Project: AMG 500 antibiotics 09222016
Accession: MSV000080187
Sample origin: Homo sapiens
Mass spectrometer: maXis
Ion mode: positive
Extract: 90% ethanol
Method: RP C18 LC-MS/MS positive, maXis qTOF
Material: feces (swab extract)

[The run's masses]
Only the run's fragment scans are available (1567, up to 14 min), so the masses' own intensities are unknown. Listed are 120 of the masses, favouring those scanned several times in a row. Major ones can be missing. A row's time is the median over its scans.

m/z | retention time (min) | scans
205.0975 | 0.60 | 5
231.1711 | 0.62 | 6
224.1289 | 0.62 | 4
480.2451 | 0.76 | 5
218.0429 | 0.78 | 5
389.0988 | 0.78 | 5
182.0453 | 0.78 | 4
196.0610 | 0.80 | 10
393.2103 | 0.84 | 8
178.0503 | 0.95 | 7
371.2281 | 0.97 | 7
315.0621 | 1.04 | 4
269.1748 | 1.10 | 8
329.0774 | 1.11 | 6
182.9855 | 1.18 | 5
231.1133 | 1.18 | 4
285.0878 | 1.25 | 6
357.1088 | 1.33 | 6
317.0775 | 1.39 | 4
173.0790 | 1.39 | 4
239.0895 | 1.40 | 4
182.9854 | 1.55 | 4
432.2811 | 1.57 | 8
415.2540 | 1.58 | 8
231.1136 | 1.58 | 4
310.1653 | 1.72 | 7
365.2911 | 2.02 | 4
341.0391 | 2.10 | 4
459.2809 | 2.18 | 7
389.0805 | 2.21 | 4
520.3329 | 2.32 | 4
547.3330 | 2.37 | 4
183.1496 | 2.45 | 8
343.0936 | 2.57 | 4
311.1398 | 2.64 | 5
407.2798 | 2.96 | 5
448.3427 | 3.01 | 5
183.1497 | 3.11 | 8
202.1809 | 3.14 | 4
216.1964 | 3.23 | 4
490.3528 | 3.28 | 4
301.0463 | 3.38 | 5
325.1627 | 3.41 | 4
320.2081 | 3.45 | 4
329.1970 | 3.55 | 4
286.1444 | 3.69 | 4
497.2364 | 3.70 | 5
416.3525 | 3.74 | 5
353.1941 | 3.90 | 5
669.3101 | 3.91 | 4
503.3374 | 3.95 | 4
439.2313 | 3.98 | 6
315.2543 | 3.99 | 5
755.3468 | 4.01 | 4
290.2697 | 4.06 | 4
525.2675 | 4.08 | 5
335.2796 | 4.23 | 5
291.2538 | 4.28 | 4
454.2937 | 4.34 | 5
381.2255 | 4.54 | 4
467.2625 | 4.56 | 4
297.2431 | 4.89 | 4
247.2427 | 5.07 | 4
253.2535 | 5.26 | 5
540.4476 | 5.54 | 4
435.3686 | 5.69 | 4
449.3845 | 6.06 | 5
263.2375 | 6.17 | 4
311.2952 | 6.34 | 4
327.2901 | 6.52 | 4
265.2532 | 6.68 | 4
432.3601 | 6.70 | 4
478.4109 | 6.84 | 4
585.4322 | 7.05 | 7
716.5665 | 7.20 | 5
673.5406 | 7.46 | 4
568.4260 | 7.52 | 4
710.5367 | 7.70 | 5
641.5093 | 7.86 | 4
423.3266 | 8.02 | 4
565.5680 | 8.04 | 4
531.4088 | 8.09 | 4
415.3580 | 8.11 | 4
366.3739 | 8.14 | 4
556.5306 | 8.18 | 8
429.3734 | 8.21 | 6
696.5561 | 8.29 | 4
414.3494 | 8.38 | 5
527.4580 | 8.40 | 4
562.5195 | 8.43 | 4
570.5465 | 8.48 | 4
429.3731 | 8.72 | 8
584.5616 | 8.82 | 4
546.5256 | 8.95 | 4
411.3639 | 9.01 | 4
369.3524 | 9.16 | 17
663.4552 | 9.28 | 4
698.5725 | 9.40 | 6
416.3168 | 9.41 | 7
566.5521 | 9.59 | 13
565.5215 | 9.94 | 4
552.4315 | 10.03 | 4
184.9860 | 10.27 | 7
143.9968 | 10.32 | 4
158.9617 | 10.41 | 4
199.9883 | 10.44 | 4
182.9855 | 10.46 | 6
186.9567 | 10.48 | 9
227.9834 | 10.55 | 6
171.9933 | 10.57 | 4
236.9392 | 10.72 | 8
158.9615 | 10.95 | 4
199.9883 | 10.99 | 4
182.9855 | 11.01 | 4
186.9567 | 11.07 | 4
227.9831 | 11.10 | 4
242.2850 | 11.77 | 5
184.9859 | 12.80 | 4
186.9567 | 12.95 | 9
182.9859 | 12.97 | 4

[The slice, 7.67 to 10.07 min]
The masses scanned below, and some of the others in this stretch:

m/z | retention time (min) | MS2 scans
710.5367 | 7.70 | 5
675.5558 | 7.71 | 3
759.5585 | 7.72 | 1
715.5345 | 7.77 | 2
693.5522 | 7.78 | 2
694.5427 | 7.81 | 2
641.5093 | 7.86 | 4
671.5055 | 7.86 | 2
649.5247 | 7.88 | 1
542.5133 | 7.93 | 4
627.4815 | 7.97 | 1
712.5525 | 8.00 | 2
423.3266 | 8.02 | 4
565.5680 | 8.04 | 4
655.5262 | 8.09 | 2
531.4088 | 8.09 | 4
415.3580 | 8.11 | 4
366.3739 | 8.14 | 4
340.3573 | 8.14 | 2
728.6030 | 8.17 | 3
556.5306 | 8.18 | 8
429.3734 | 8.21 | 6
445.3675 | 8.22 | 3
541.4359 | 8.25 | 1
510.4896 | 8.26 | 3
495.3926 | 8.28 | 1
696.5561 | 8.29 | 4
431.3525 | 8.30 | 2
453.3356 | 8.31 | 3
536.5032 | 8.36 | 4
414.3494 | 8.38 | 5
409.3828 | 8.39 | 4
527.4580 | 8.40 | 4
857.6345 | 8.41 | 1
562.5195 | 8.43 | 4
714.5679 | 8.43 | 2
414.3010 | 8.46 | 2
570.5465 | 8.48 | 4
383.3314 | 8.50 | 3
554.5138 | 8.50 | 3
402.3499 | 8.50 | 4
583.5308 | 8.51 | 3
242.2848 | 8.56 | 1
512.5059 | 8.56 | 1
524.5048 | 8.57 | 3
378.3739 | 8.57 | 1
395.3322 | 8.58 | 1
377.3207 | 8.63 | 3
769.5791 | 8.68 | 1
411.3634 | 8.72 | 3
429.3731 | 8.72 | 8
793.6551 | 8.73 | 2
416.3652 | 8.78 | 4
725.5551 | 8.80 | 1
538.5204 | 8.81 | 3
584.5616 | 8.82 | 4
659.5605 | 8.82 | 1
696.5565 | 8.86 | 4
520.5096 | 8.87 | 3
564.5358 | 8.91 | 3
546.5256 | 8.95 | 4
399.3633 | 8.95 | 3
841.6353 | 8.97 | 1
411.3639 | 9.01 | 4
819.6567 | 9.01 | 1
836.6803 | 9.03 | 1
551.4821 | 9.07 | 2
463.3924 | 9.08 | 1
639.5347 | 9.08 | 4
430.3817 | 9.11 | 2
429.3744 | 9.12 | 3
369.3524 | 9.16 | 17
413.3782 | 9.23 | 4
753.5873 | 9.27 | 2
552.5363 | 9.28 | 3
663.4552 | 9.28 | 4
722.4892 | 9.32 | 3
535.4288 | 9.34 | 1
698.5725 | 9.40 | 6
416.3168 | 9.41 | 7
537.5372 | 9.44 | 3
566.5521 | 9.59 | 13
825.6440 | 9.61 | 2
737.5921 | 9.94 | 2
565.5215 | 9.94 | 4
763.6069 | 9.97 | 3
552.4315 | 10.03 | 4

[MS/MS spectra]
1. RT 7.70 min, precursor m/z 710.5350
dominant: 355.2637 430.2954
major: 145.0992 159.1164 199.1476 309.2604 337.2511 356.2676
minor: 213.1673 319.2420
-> Best ion formula, uncertain: C44H72NO6+. A better scan would help confirm this.
Peak formulas, by exact mass:
m/z 430.2954 C26H40NO4+
m/z 355.2637 C24H35O2+
m/z 337.2511 C24H33O+
m/z 319.2420 C24H31+
m/z 199.1476 C15H19+
m/z 159.1164 C12H15+

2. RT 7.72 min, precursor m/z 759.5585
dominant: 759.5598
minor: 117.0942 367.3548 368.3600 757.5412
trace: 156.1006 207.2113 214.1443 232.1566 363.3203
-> Best ion formula, uncertain: C40H80NaO11+. Another ion of the same compound would help confirm this.

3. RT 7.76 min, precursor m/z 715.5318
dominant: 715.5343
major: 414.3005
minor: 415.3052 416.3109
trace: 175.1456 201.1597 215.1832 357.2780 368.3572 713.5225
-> Best ion formula, uncertain: C38H76NaO10+. Another ion of the same compound would help confirm this.

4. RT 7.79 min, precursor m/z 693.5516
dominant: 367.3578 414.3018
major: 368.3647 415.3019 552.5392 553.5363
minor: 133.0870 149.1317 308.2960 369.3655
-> Best ion formula, uncertain: C38H77O10+. A better scan would help confirm this.

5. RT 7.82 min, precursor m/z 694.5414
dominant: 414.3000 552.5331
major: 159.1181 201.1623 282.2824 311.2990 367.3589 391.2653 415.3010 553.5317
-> Best ion formula, uncertain: C44H72NO5+. Another ion of the same compound would help confirm this.

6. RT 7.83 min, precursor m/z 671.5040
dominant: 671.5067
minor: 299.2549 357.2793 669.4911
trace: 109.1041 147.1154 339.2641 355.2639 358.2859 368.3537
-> No confident formula. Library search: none.

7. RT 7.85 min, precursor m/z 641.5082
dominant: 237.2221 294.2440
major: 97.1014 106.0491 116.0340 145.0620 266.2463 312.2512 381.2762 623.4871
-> Likely formula C36H68N2O7 ([M+H]+, ion C36H69N2O7+).
Peak formulas, by exact mass:
m/z 381.2762 C21H37N2O4+
m/z 312.2512 C18H34NO3+
m/z 294.2440 C18H32NO2+
m/z 266.2463 C17H32NO+
m/z 237.2221 C16H29O+
m/z 116.0340 C4H6NO3+
m/z 106.0491 C3H8NO3+
m/z 97.1014 C7H13+
Ranked candidates for C36H68N2O7 [M+H]+:
CC(C)CCCCCCCCCCCC(=O)OC(CCCCCCCCCCC(C)C)CC(=O)NCC(=O)NC(CO)C(=O)O: 9%
Topostin D (D640), CCCCCCCCCCCCCC(CC(=O)NCC(=O)NC(CO)C(=O)O)OC(=O)CCCCCCCCCCCC(C)C: 9%
NAGlySer 15:0/16:0, CCCCCCCCCCCCCCC(=O)OC(CCCCCCCC)CCCCCCC(=O)NCC(=O)NC(CO)C(=O)O: 5%
not listed: 77%

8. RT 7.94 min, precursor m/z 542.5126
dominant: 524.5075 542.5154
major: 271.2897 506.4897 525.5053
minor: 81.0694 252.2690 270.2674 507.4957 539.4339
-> Ion formula C33H68NO4+; adduct and structure open. A better scan would help confirm this.

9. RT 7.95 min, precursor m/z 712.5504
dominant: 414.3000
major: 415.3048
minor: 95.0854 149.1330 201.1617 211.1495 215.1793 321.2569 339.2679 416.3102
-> Best ion formula, uncertain: C44H74NO6+. A better scan would help confirm this.
Peak formulas, by exact mass:
m/z 414.3000 C26H40NO3+
m/z 339.2679 C24H35O+
m/z 321.2569 C24H33+
m/z 215.1793 C16H23+
m/z 149.1330 C11H17+
m/z 95.0854 C7H11+
Ranked candidates for C44H73NO6 [M+H]+:
CCCCCC=CCC=CCCCCCCCC(=O)OC1CCC2(C)C(CCC3C2CC(O)C2(C)C(C(C)CCC(=O)NCC(=O)O)CCC32)C1: 29%
not listed: 71%

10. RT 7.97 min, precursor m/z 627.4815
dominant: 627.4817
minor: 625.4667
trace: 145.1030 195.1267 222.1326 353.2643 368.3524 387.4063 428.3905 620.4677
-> Ion formula C34H68NaO8+; adduct and structure open. Another ion of the same compound would help confirm this.

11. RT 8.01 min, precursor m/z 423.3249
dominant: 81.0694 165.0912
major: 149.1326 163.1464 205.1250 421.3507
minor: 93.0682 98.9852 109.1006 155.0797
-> Best ion formula, uncertain: C29H43O2+. Likely class: Prenol lipids.
Peak formulas, by exact mass:
m/z 165.0912 C10H13O2+
m/z 149.1326 C11H17+
m/z 109.1006 C8H13+
m/z 81.0694 C6H9+
Ranked candidates:
Vatiquinone, CC(C)=CCCC(C)=CCCC(C)=CCCC(C)(O)CCC1=C(C)C(=O)C(C)=C(C)C1=O as [M+H-H2O]+: 25%
CC(C)=CCCC(C)=CC=CC(C)=CCCC1(C)CCc2c(C)c(O)c(C)c(C)c2O1 as [M+H]+: 4%
not listed: 71%

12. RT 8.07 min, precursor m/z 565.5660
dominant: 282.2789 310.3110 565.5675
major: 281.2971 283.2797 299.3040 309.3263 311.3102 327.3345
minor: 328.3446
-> Likely N-[2-(hexadecanoylamino)ethyl]octadecanamide, CCCCCCCCCCCCCCCCCC(=O)NCCNC(=O)CCCCCCCCCCCCCCC or a close isomer (C36H72N2O2, [M+H]+).
Peak formulas, by exact mass:
m/z 565.5675 C36H73N2O2+ (precursor)
m/z 310.3110 C20H40NO+
m/z 309.3263 C20H41N2+
m/z 299.3040 C18H39N2O+
m/z 282.2789 C18H36NO+

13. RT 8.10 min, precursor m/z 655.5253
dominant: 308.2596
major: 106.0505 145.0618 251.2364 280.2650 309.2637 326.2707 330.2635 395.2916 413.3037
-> Likely formula C37H70N2O7 ([M+H]+, ion C37H71N2O7+).
Peak formulas, by exact mass:
m/z 395.2916 C22H39N2O4+
m/z 330.2635 C18H36NO4+
m/z 308.2596 C19H34NO2+
m/z 280.2650 C18H34NO+
m/z 251.2364 C17H31O+
m/z 106.0505 C3H8NO3+
Ranked candidates for C37H70N2O7 [M+H]+:
CC(C)CCCCCCCCCCCC(=O)OC(CCCCCCCCCCCC(C)C)CC(=O)NCC(=O)NC(CO)C(=O)O: 45%
NAGlySer 15:0/17:0, CCCCCCCCCCCCCCC(=O)OC(CCCCCCCC)CCCCCCCC(=O)NCC(=O)NC(CO)C(=O)O: 7%
not listed: 48%

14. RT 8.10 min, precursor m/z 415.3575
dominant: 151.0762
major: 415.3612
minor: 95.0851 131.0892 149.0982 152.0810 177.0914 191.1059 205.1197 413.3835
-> Best ion formula, uncertain: C28H47O2+. Likely class: Prenol lipids.
Peak formulas, by exact mass:
m/z 415.3612 C28H47O2+ (precursor)
m/z 191.1059 C12H15O2+
m/z 177.0914 C11H13O2+
m/z 151.0762 C9H11O2+
m/z 95.0851 C7H11+
Ranked candidates for C28H46O2 [M+H]+:
CC(=CCCC(C)CCCC1(C)CCc2cc(O)c(C)c(C)c2O1)CCCC(C)C: 12%
CC(C)=CCCC(C)CCCC(C)CCCC1(C)CCc2cc(O)c(C)c(C)c2O1: 12%
CC(=CCCC1(C)CCc2cc(O)c(C)c(C)c2O1)CCCC(C)CCCC(C)C: 11%
CC(=CCCC(C)CCCC1(C)CCc2c(C)c(O)cc(C)c2O1)CCCC(C)C: 10%
dehydro-gamma-tocopherol, Cc1c(O)cc2c(c1C)OC(C)(CCCC(C)CCCC(C)CCCC(C)C)C=C2: 7%
not listed: 48%

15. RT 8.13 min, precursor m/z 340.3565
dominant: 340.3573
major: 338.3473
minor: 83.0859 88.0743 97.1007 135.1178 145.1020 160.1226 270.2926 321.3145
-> Ion formula C22H46NO+; adduct and structure open. A better scan would help confirm this.

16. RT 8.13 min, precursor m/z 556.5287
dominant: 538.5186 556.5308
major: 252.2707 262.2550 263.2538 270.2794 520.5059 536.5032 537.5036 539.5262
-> Likely formula C34H69NO4 ([M+H]+, ion C34H70NO4+).
Peak formulas, by exact mass:
m/z 556.5308 C34H70NO4+ (precursor)
m/z 538.5186 C34H68NO3+ (loss of H2O)
m/z 520.5059 C34H66NO2+ (loss of 2 H2O)
m/z 270.2794 C17H36NO+

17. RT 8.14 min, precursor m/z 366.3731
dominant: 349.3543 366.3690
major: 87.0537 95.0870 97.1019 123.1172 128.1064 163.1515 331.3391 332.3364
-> By mass alone: 123.1172 C9H15+, 97.1019 C7H13+. No confident formula. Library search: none.

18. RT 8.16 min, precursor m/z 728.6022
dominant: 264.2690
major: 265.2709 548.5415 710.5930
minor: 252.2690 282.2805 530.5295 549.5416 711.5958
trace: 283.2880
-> The fragments point to hexosylceramide: HexCer 18:1;O2/18:0, C42H81NO8, [M+H]+. Double-bond positions are not determined.
Peak formulas, by exact mass:
m/z 710.5930 C42H80NO7+ (loss of H2O)
m/z 549.5416 C40H69+
m/z 548.5415 C36H70NO2+
m/z 530.5295 C36H68NO+
m/z 282.2805 C18H36NO+
m/z 264.2690 C18H34N+
m/z 252.2690 C17H34N+

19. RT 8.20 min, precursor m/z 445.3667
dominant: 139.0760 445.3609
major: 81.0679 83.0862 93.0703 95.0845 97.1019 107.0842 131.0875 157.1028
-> By mass alone: 139.0760 C8H11O2+, 97.1019 C7H13+, 93.0703 C7H9+, 83.0862 C6H11+. No confident formula. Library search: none.

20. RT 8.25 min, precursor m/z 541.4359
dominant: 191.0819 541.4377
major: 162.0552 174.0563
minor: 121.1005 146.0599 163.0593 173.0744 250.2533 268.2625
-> By mass alone: 121.1005 C9H13+. No confident formula. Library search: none.

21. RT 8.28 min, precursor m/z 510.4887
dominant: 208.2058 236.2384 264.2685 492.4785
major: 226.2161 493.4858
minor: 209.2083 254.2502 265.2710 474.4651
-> ceramide; Cer 32:1;O2; C32H63NO3; [M+H]+.
Peak formulas, by exact mass:
m/z 492.4785 C32H62NO2+ (loss of H2O)
m/z 474.4651 C32H60NO+ (loss of 2 H2O)
m/z 264.2685 C18H34N+
m/z 236.2384 C16H30N+
m/z 226.2161 C14H28NO+
m/z 208.2058 C14H26N+

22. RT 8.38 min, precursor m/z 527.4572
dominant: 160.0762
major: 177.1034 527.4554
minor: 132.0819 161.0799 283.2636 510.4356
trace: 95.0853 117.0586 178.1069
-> C34H58N2O2, seen as [M+H]+. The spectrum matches N-lignoceroyl-5-hydroxytryptamide, CCCCCCCCCCCCCCCCCCCCCCCC(=O)NCCc1c[nH]c2ccc(O)cc12 (MSI level 2). Chain isomers are possible.
Peak formulas, by exact mass:
m/z 527.4554 C34H59N2O2+ (precursor)
m/z 160.0762 C10H10NO+
m/z 95.0853 C7H11+

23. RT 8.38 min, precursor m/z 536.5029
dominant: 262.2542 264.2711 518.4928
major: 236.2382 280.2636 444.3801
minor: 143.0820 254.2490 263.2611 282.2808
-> Likely formula C34H65NO3 ([M+H]+, ion C34H66NO3+). A better scan would help confirm this.
Peak formulas, by exact mass:
m/z 518.4928 C34H64NO2+ (loss of H2O)
m/z 282.2808 C18H36NO+
m/z 280.2636 C18H34NO+
m/z 262.2542 C18H32N+
m/z 254.2490 C16H32NO+
m/z 236.2382 C16H30N+

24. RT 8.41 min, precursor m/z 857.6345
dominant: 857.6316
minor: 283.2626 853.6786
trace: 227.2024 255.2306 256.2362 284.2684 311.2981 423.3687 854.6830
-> Best ion formula, uncertain: C46H90NaO12+. A better scan would help confirm this.

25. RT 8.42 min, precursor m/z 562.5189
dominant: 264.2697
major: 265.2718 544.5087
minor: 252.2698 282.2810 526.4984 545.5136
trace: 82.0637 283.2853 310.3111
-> Level 3: Cer 18:1;O2/18:2 | C36H67NO3 | [M+H]+. Double-bond positions are not determined.
Peak formulas, by exact mass:
m/z 544.5087 C36H66NO2+ (loss of H2O)
m/z 526.4984 C36H64NO+ (loss of 2 H2O)
m/z 264.2697 C18H34N+
m/z 252.2698 C17H34N+

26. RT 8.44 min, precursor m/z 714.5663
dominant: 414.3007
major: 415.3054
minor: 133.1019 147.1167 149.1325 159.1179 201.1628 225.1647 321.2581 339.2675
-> Likely formula C44H75NO6 ([M+H]+, ion C44H76NO6+). Likely class: Steroids and steroid derivatives.
Peak formulas, by exact mass:
m/z 414.3007 C26H40NO3+
m/z 339.2675 C24H35O+
m/z 321.2581 C24H33+
m/z 225.1647 C17H21+
m/z 201.1628 C15H21+
m/z 149.1325 C11H17+
m/z 147.1167 C11H15+
m/z 133.1019 C10H13+
Ranked candidates for C44H75NO6 [M+H]+:
CCCCCCCCC=CCCCCCCCC(=O)OC1CCC2(C)C(CCC3C2CC(O)C2(C)C(C(C)CCC(=O)NCC(=O)O)CCC32)C1 (in silico): 10%
CCCCCCCCC=CCCCCCCCC(=O)OC1CC2C(CCC3CC(O)CCC32C)C2CCC(C(C)CCC(=O)NCC(=O)O)C12C (in silico): 3%
not listed: 87%

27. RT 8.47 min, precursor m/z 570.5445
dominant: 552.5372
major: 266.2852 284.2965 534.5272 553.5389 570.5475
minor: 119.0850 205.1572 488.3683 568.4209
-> [M+H]+ of Cer 35:0;O3, C35H71NO4.
Peak formulas, by exact mass:
m/z 570.5475 C35H72NO4+ (precursor)
m/z 552.5372 C35H70NO3+ (loss of H2O)
m/z 534.5272 C35H68NO2+ (loss of 2 H2O)
m/z 266.2852 C18H36N+
m/z 119.0850 C9H11+

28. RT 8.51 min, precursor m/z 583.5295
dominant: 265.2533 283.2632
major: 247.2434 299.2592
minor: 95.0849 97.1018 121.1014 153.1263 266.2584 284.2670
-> Likely formula C36H70O5 ([M+H]+, ion C36H71O5+). Likely class: Fatty Acyls.
Peak formulas, by exact mass:
m/z 299.2592 C18H35O3+
m/z 283.2632 C18H35O2+
m/z 265.2533 C18H33O+
m/z 247.2434 C18H31+
m/z 153.1263 C10H17O+
m/z 121.1014 C9H13+
m/z 97.1018 C7H13+
m/z 95.0849 C7H11+
Ranked candidates for C36H70O5 [M+H]+:
12-(12-hydroxyoctadecanoyloxy)octadecanoic acid, CCCCCCC(O)CCCCCCCCCCC(=O)OC(CCCCCC)CCCCCCCCCCC(=O)O: 13%
12-(7-hydroxyoctadecanoyloxy)octadecanoic acid, CCCCCCCCCCCC(O)CCCCCC(=O)OC(CCCCCC)CCCCCCCCCCC(=O)O: 6%
not listed: 81%

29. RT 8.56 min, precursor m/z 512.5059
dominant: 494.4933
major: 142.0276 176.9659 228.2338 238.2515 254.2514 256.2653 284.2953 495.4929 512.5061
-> Likely formula C32H65NO3 ([M+H]+, ion C32H66NO3+).
Peak formulas, by exact mass:
m/z 512.5061 C32H66NO3+ (precursor)
m/z 494.4933 C32H64NO2+ (loss of H2O)
m/z 284.2953 C18H38NO+
m/z 238.2515 C16H32N+

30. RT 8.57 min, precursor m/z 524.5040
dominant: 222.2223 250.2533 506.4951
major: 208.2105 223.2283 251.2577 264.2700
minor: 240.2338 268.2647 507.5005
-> Level 3: Cer 33:1;O2 | C33H65NO3 | [M+H]+.
Peak formulas, by exact mass:
m/z 506.4951 C33H64NO2+ (loss of H2O)
m/z 268.2647 C17H34NO+
m/z 264.2700 C18H34N+
m/z 250.2533 C17H32N+
m/z 222.2223 C15H28N+

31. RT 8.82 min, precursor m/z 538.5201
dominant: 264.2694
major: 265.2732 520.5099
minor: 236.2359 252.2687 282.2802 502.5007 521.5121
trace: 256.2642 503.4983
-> Fragments are those of a ceramide. Mass fits Cer 18:1;O2/16:0, C34H67NO3, as [M+H]+. Double-bond positions are not determined.
Peak formulas, by exact mass:
m/z 520.5099 C34H66NO2+ (loss of H2O)
m/z 502.5007 C34H64NO+ (loss of 2 H2O)
m/z 282.2802 C18H36NO+
m/z 264.2694 C18H34N+
m/z 252.2687 C17H34N+
m/z 236.2359 C16H30N+

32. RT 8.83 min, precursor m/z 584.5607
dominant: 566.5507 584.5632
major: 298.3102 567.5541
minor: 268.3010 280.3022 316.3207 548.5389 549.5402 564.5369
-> Likely formula C36H73NO4 ([M+H]+, ion C36H74NO4+).
Peak formulas, by exact mass:
m/z 584.5632 C36H74NO4+ (precursor)
m/z 566.5507 C36H72NO3+ (loss of H2O)
m/z 548.5389 C36H70NO2+ (loss of 2 H2O)
m/z 316.3207 C19H42NO2+
m/z 298.3102 C19H40NO+
m/z 268.3010 C18H38N+

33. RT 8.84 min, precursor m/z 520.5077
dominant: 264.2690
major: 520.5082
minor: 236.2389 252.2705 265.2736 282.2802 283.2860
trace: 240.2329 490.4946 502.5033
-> Appears at about the same time as scan 31, and together they fit one molecule, C34H67NO3, as [M+H]+ there and [M+H-H2O]+ here. That would make the ion C34H66NO2+.
Peak formulas, by exact mass:
m/z 520.5082 C34H66NO2+ (precursor)
m/z 282.2802 C18H36NO+
m/z 264.2690 C18H34N+

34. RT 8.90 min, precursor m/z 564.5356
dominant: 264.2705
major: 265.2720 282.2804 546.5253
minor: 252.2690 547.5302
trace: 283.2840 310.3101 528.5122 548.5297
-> Cer 18:1;O2/18:1, C36H69NO3, [M+H]+; ceramide by its class-specific fragments. Double-bond positions are not determined.
Peak formulas, by exact mass:
m/z 546.5253 C36H68NO2+ (loss of H2O)
m/z 282.2804 C18H36NO+
m/z 252.2690 C17H34N+

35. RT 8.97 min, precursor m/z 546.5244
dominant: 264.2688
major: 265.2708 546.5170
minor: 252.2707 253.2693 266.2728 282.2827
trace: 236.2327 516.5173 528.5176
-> Comes out with scan 34, and the two masses fit one molecule, C36H69NO3, as [M+H]+ there and [M+H-H2O]+ here. That would make the ion C36H68NO2+.
Peak formulas, by exact mass:
m/z 264.2688 C18H34N+

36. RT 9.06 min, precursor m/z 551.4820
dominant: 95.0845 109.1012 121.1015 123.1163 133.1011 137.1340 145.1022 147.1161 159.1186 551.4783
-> By mass alone: 147.1161 C11H15+, 133.1011 C10H13+, 123.1163 C9H15+, 121.1015 C9H13+, 109.1012 C8H13+. No confident formula. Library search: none.

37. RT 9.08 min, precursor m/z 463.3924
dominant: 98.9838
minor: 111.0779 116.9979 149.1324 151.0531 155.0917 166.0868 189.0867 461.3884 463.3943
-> Best ion formula, uncertain: C26H56O4P+.
Peak formulas, by exact mass:
m/z 149.1324 C11H17+
m/z 98.9838 H4O4P+

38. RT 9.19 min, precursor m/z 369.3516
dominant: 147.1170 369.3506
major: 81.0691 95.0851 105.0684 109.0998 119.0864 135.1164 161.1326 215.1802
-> Ion formula C27H45+; adduct and structure open.
Peak formulas, by exact mass:
m/z 369.3506 C27H45+ (precursor)
m/z 215.1802 C16H23+
m/z 161.1326 C12H17+
m/z 147.1170 C11H15+
m/z 135.1164 C10H15+
m/z 119.0864 C9H11+
m/z 95.0851 C7H11+
m/z 81.0691 C6H9+
Ranked candidates:
Cholestan-3-One, CC(C)CCCC(C)C1CCC2C3CCC4CC(=O)CCC4(C)C3CCC12C as [M+H-H2O]+: 18%
5-beta-cholestan-3-beta,6-beta-diol, CC(C)CCCC(C)C1CCC2C3CC(O)C4CC(O)CCC4(C)C3CCC12C as [M+H-2H2O]+: 7%
5beta-cholestane-3alpha,7alpha-diol, CC(C)CCCC(C)C1CCC2C3C(O)CC4CC(O)CCC4(C)C3CCC12C as [M+H-2H2O]+: 6%
5alpha-Hydroxycholesterol, CC(C)CCCC(C)C1CCC2C3CCC4(O)CC(O)CCC4(C)C3CCC12C as [M+H-2H2O]+: 6%
CC(C)CCCC(C)C1CCC2C3CCC4CC(O)CC(O)C4(C)C3CCC12C as [M+H-2H2O]+: 5%
not listed: 58%

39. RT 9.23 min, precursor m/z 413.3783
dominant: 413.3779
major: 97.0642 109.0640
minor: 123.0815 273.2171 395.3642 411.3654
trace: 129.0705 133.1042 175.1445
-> Ion formula C29H49O+; adduct and structure open.
Peak formulas, by exact mass:
m/z 413.3779 C29H49O+ (precursor)
m/z 129.0705 C10H9+
m/z 109.0640 C7H9O+
m/z 97.0642 C6H9O+
Ranked candidates for C29H48O [M+H]+:
CCC1CC2=CC(=O)CCC2(C)C2CCC3(C)C(C(C)CCCC(C)C)CCC3C12: 8%
CC(C)C(C)CCC(C)C1CCC2C3C(C)CC4=CC(=O)CCC4(C)C3CCC12C: 5%
not listed: 87%

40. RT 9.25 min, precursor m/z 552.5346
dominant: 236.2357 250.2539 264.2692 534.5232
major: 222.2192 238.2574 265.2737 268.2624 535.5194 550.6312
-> Lipid: Cer 35:1;O2 (C35H69NO3, [M+H]+). Only the total of carbons and double bonds is known.
Peak formulas, by exact mass:
m/z 534.5232 C35H68NO2+ (loss of H2O)
m/z 268.2624 C17H34NO+
m/z 264.2692 C18H34N+
m/z 250.2539 C17H32N+
m/z 236.2357 C16H30N+

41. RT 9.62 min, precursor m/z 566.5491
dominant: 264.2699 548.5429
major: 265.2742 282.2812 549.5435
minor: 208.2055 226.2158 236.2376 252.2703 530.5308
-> The fragments point to ceramide: Cer 18:1;O2/18:0, C36H71NO3, [M+H]+. Double-bond positions are not determined.
Peak formulas, by exact mass:
m/z 548.5429 C36H70NO2+ (loss of H2O)
m/z 530.5308 C36H68NO+ (loss of 2 H2O)
m/z 264.2699 C18H34N+
m/z 236.2376 C16H30N+
m/z 226.2158 C14H28NO+
m/z 208.2055 C14H26N+

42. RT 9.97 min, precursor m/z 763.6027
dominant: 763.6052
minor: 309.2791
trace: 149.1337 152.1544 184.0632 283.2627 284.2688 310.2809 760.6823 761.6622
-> Likely formula C44H84O8 ([M+Na]+, ion C44H84NaO8+). A better scan would help confirm this.
Peak formulas, by exact mass:
m/z 763.6052 C44H84NaO8+ (precursor)
m/z 309.2791 C20H37O2+
m/z 283.2627 C18H35O2+
Ranked candidates for C44H84O8 [M+Na]+:
CCCCCCCCC=CCCCCCCCC(=O)OCCOCCOCCOCCOCCOC(=O)CCCCCCCCCCCCCCC (in silico): 12%
not listed: 88%

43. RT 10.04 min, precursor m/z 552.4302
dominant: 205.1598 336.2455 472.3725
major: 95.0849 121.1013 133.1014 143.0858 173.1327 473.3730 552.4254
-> By mass alone: 173.1327 C13H17+, 143.0858 C11H11+, 133.1014 C10H13+, 121.1013 C9H13+, 95.0849 C7H11+. No confident formula. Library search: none.

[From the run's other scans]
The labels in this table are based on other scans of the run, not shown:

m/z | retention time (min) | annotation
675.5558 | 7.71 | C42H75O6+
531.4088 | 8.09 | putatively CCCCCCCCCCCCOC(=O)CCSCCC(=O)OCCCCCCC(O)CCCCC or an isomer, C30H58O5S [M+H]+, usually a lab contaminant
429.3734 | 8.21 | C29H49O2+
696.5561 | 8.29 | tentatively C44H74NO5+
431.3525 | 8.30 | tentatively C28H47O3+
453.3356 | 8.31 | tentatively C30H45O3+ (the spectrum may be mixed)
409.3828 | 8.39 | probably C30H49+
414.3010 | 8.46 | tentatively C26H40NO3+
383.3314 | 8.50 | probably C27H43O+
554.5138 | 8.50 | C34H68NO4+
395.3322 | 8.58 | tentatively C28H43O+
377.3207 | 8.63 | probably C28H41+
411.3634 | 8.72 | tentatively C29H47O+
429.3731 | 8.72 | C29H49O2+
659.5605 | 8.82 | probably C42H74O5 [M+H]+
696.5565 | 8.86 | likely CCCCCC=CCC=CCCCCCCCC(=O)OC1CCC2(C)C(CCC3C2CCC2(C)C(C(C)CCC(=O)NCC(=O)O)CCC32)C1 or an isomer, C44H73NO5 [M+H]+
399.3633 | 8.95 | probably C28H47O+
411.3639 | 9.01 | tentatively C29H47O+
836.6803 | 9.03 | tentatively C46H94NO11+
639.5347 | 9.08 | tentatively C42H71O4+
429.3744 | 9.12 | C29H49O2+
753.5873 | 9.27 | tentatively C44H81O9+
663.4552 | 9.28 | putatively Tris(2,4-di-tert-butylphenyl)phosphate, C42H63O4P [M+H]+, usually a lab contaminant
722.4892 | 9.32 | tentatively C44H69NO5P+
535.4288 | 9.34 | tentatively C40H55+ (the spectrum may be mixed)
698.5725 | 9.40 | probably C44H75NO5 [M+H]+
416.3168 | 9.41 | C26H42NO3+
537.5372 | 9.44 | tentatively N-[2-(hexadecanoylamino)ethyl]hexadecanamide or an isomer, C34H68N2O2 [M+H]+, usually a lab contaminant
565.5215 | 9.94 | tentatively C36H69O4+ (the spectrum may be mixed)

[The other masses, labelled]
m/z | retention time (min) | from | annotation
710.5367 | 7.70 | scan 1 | tentatively C44H72NO6+
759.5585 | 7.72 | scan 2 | tentatively C40H80NaO11+
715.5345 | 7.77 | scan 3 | tentatively C38H76NaO10+
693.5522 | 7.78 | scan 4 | tentatively C38H77O10+
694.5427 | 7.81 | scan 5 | tentatively C44H72NO5+
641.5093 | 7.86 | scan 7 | probably C36H68N2O7 [M+H]+
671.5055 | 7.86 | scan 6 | unassigned
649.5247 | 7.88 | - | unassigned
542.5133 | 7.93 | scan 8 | probably C33H68NO4+
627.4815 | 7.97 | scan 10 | probably C34H68NaO8+
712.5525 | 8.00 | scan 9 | tentatively C44H74NO6+
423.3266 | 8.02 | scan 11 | tentatively C29H43O2+
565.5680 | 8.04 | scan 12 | likely N-[2-(hexadecanoylamino)ethyl]octadecanamide or an isomer, C36H72N2O2 [M+H]+, usually a lab contaminant
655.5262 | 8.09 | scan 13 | probably C37H70N2O7 [M+H]+
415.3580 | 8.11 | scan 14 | tentatively C28H47O2+
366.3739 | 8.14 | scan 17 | unassigned
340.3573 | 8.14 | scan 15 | probably C22H46NO+
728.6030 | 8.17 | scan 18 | HexCer 18:1;O2/18:0, C42H81NO8 [M+H]+
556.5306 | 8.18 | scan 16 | probably C34H69NO4 [M+H]+
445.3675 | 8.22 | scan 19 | unassigned
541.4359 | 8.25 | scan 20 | unassigned
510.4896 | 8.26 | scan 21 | Cer 32:1;O2, C32H63NO3 [M+H]+
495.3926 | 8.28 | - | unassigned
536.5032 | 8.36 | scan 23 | probably C34H65NO3 [M+H]+
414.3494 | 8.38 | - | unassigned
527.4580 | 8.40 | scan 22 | putatively N-lignoceroyl-5-hydroxytryptamide or an isomer, C34H58N2O2 [M+H]+
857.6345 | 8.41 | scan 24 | tentatively C46H90NaO12+
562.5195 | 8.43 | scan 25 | Cer 18:1;O2/18:2, C36H67NO3 [M+H]+
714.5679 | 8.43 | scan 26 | probably C44H75NO6 [M+H]+
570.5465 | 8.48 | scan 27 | Cer 35:0;O3, C35H71NO4 [M+H]+
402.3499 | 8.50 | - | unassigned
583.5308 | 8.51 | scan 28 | probably C36H70O5 [M+H]+
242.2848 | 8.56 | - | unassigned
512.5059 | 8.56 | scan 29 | probably C32H65NO3 [M+H]+
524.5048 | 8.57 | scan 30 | Cer 33:1;O2, C33H65NO3 [M+H]+
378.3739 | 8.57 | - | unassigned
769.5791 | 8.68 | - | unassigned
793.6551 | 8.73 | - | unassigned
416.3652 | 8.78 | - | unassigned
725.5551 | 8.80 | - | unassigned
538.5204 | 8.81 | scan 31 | Cer 18:1;O2/16:0, C34H67NO3 [M+H]+
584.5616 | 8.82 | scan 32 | probably C36H73NO4 [M+H]+
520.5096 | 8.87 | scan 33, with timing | probably [M+H-H2O]+ of the molecule that gives 538.5204 (Cer 18:1;O2/16:0)
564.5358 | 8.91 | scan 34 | Cer 18:1;O2/18:1, C36H69NO3 [M+H]+
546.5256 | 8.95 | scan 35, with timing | probably [M+H-H2O]+ of the molecule that gives 564.5358 (Cer 18:1;O2/18:1)
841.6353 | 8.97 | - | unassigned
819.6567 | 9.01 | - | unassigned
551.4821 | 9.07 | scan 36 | unassigned
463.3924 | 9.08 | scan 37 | tentatively C26H56O4P+
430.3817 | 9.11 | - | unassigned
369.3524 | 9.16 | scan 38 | C27H45+
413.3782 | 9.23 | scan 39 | C29H49O+
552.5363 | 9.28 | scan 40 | Cer 35:1;O2, C35H69NO3 [M+H]+
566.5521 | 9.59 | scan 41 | Cer 18:1;O2/18:0, C36H71NO3 [M+H]+
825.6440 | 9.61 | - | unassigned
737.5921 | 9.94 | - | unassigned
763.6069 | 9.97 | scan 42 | probably C44H84O8 [M+Na]+
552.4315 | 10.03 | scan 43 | unassigned

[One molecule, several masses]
- At 8.81 min, 2 masses probably come from one molecule, Cer 18:1;O2/16:0 (C34H67NO3): 538.5204 [M+H]+ and 520.5096 [M+H-H2O]+.
- At 8.91 min, 2 masses probably come from one molecule, Cer 18:1;O2/18:1 (C36H69NO3): 564.5358 [M+H]+ and 546.5256 [M+H-H2O]+.